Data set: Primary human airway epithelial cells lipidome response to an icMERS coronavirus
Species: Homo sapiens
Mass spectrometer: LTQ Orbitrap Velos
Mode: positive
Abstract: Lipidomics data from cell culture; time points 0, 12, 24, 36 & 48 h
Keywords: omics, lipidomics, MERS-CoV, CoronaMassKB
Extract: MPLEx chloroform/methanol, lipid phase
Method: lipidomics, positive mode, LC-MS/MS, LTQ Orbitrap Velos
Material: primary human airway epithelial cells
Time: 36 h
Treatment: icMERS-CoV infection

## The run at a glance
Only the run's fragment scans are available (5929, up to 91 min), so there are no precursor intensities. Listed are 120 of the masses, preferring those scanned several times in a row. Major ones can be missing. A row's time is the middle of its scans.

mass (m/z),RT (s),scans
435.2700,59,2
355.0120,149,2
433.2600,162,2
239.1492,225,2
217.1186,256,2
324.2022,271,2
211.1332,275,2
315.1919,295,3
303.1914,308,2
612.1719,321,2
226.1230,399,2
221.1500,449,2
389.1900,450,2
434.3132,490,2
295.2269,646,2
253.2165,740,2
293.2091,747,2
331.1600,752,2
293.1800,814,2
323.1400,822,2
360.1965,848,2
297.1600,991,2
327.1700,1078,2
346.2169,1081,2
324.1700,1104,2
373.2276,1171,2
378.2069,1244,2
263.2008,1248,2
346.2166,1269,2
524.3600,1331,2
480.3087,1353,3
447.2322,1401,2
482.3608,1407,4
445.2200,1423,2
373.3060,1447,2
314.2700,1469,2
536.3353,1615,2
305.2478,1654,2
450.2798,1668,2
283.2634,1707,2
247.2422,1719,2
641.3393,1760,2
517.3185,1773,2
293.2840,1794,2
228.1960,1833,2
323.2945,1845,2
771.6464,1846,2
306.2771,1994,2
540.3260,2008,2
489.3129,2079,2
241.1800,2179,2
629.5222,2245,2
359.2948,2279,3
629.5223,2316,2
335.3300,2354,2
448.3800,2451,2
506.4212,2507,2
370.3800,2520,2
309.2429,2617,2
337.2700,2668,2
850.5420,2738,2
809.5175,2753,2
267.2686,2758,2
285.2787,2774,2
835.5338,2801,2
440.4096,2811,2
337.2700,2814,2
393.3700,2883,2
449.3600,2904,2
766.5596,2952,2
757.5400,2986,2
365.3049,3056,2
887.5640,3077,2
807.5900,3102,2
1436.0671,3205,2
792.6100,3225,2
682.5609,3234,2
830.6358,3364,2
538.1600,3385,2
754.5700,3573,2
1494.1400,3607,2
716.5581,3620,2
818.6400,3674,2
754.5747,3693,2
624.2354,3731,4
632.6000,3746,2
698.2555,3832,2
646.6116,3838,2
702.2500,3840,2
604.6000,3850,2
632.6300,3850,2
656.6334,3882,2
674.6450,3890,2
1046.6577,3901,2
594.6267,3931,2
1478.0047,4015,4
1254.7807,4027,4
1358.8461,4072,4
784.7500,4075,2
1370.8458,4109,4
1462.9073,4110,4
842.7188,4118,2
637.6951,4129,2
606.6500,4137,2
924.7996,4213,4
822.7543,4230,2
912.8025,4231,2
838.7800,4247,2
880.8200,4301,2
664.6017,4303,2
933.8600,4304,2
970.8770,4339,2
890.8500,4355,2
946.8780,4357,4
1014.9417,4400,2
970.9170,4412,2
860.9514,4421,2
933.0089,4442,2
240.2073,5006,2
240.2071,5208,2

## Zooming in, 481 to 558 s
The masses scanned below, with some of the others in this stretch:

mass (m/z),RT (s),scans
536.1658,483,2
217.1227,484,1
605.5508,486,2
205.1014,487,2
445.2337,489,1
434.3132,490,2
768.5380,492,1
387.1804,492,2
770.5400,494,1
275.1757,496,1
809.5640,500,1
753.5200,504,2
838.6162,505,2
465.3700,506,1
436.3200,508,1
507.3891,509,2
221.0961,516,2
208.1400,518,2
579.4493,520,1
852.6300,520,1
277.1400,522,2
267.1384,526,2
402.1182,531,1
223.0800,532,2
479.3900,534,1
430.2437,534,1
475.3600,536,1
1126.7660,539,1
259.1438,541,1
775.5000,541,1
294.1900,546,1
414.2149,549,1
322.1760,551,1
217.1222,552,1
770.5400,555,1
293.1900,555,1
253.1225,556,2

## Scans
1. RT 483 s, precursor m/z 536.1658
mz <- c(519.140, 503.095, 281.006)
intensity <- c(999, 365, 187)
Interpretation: Likely siloxane background ion. A better scan would help confirm this.

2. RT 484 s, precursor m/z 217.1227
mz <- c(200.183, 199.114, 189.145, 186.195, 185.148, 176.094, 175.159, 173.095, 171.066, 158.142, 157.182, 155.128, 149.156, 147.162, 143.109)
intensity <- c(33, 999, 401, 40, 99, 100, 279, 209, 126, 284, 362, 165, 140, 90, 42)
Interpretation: Best ion formula, uncertain: C14H17O2+. A better scan would help confirm this. Much of the strong signal is not assigned to this ion.

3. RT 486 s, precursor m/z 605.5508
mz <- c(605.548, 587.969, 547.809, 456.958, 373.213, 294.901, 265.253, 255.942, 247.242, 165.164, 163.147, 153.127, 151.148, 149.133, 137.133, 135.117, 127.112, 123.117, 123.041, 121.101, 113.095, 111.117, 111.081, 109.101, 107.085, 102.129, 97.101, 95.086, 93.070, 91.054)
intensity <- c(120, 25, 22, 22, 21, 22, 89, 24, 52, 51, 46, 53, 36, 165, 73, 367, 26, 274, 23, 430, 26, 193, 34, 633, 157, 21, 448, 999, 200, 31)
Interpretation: Ion formula C39H73O4+; adduct and structure open. Class: Glycerolipids.
Peaks: 93.070 = C7H9+; 95.086 = C7H11+; 97.101 = C7H13+; 107.085 = C8H11+; 109.101 = C8H13+; 111.117 = C8H15+; 121.101 = C9H13+; 123.117 = C9H15+; 135.117 = C10H15+; 137.133 = C10H17+; 149.133 = C11H17+; 153.127 = C10H17O+; 163.147 = C12H19+; 165.164 = C12H21+; 247.242 = C18H31+; 265.253 = C18H33O+; 605.548 = C39H73O4+ precursor

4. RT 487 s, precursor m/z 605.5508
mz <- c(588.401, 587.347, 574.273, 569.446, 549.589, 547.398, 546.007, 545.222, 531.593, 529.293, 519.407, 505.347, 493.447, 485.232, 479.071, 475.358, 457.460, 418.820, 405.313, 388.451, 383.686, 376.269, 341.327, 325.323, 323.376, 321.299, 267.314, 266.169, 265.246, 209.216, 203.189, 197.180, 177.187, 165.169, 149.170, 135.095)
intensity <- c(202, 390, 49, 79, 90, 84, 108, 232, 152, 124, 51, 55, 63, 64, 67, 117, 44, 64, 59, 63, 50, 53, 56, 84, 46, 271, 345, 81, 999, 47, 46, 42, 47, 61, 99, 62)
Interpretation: Ion formula C39H73O4+; adduct and structure open. A better scan would help confirm this.

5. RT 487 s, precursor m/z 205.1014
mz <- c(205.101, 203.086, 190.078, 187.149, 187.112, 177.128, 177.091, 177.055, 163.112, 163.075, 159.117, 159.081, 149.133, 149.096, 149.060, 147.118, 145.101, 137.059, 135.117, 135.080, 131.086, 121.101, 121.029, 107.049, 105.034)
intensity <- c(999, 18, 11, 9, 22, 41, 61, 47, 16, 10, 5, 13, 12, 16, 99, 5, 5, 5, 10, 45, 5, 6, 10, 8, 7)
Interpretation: Unassigned.

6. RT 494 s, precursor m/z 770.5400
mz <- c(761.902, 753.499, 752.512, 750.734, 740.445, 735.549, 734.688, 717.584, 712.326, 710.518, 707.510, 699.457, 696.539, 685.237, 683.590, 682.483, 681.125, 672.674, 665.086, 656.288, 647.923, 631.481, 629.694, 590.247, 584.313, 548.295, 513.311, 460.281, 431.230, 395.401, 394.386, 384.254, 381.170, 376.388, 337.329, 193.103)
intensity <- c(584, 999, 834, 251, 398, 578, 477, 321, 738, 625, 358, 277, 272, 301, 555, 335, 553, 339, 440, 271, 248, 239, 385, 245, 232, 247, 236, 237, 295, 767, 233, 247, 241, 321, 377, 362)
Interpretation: Losses from the precursor: C2H4O2 to 710.518, C2H2O3 to 696.539.

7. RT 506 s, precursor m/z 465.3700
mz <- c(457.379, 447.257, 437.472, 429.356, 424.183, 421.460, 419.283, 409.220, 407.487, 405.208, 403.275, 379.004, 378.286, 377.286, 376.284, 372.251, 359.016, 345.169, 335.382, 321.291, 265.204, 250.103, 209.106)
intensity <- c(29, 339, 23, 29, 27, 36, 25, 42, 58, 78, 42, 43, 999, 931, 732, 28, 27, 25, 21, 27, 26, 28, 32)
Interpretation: Ranked ion formulas (unconfirmed): C27H49N2O4+, score 0.08.

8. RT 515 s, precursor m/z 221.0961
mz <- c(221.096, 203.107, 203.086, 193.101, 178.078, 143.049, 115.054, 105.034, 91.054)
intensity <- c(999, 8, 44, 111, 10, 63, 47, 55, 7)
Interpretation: Ion formula C16H13O+; adduct and structure open.
Peaks: 91.054 = C7H7+ loss of C9H6O; 105.034 = C7H5O+ loss of C9H8; 115.054 = C9H7+ loss of C7H6O; 143.049 = C10H7O+ loss of C6H6; 193.101 = C15H13+ loss of CO; 203.086 = C16H11+ loss of H2O; 221.096 = C16H13O+ precursor

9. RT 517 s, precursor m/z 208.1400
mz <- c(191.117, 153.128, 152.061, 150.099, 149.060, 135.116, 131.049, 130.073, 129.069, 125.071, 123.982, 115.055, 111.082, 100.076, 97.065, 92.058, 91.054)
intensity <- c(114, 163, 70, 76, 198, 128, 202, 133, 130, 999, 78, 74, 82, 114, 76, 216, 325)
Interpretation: No annotation.

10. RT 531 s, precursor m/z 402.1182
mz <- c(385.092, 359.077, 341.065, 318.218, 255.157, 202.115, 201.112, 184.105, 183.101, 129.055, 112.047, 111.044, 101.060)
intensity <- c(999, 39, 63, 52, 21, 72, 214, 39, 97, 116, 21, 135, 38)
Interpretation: Likely formula C20H16O8 ([M+NH4]+, ion C20H20NO8+).
Ranked candidates for C20H16O8 [M+NH4]+: O=C1OCCOC(=O)c2ccc(cc2)C(=O)OCCOC(=O)c2ccc1cc2 0.44; O=C1OCCOC(=O)c2cccc(c2)C(=O)OCCOC(=O)c2cccc1c2 0.16; none of these 0.40
Peaks: 111.044 = C6H7O2+; 129.055 = C6H9O3+; 183.101 = C10H15O3+; 341.065 = C18H13O7+ loss of C2H7NO; 385.092 = C20H17O8+ loss of NH3

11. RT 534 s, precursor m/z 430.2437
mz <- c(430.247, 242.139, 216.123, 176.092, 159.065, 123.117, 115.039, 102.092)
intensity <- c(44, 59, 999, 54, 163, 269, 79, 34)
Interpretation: Likely COC(=O)CCC(=O)OCCN1C(C)(C)CC(OC(=O)CCC(=O)OC)CC1(C)C (C21H35NO8, [M+H]+). Class: Carboxylic acids and derivatives.
Ranked candidates for C21H35NO8 [M+H]+: COC(=O)CCC(=O)OCCN1C(C)(C)CC(OC(=O)CCC(=O)OC)CC1(C)C 0.77; none of these 0.23
Peaks: 115.039 = C5H7O3+ (*C(=O)CCC(=O)OC); 123.117 = C9H15+; 159.065 = C7H11O4+ (*CCOC(=O)CCC(=O)OC); 176.092 = C7H14NO4+; 216.123 = C10H18NO4+; 242.139 = C12H20NO4+ loss of C9H16O4; 430.247 = C21H36NO8+ precursor

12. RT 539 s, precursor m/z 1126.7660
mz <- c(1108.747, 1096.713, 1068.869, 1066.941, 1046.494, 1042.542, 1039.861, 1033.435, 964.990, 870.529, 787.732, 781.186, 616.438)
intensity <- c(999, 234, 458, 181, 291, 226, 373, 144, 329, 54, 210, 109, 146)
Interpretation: Best ion formula, uncertain: C52H100N15O12+. Much of the strong signal is not assigned to this ion.

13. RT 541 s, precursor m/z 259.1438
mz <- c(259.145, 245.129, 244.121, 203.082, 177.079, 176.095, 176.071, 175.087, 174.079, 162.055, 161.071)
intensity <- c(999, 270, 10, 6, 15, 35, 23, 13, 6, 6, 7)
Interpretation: Ion formula C15H19N2O2+; adduct and structure open.
Peaks: 175.087 = C10H11N2O+ loss of C5H8O; 176.071 = C10H10NO2+ loss of C5H9N; 176.095 = C10H12N2O+•; 245.129 = C14H17N2O2+ loss of CH2; 259.145 = C15H19N2O2+ precursor

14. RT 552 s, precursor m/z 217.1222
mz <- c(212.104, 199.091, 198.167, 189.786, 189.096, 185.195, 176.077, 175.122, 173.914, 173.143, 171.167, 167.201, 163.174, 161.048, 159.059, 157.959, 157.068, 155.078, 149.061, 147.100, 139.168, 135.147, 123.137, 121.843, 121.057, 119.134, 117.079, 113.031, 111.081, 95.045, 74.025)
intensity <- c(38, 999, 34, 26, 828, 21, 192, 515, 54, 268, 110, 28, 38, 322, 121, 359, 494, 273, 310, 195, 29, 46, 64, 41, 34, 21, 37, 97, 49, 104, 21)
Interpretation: Ion formula C14H17O2+; adduct and structure open. A better scan would help confirm this. Much of the strong signal is not assigned to this ion.

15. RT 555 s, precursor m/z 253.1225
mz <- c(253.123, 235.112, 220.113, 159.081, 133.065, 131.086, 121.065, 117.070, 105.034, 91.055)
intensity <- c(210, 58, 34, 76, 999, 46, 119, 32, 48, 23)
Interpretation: Likely formula C17H16O2 ([M+H]+, ion C17H17O2+).
Peaks: 105.034 = C7H5O+ loss of C10H12O; 121.065 = C8H9O+ loss of C9H8O; 131.086 = C10H11+ loss of C7H6O2; 133.065 = C9H9O+ loss of C8H8O; 159.081 = C11H11O+ loss of C6H6O; 235.112 = C17H15O+ loss of H2O; 253.123 = C17H17O2+ precursor

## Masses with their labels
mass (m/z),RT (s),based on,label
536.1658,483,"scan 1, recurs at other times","probably a siloxane background ion (perhaps background, or a peak's tail)"
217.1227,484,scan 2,tentatively C14H17O2+ (the spectrum may be mixed)
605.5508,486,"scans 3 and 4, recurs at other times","C39H73O4+ (perhaps background, or a peak's tail)"
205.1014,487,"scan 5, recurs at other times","unknown (perhaps background, or a peak's tail)"
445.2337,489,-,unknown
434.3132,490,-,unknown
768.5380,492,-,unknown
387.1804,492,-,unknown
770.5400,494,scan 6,unknown
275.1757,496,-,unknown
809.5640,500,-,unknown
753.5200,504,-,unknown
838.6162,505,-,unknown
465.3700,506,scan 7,unknown
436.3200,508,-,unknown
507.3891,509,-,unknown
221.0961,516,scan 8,C16H13O+
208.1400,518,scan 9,unknown
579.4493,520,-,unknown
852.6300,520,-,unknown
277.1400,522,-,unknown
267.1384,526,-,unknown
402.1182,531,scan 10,probably C20H16O8 [M+NH4]+
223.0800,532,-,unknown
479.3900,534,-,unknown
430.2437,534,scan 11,"likely COC(=O)CCC(=O)OCCN1C(C)(C)CC(OC(=O)CCC(=O)OC)CC1(C)C, C21H35NO8 [M+H]+, usually a lab contaminant"
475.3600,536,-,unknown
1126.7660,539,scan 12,tentatively C52H100N15O12+ (the spectrum may be mixed)
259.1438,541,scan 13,C15H19N2O2+
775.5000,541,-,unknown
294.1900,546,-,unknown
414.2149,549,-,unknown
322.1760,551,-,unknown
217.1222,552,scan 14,probably C14H17O2+ (the spectrum may be mixed)
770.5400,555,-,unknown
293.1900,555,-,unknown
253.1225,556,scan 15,probably C17H16O2 [M+H]+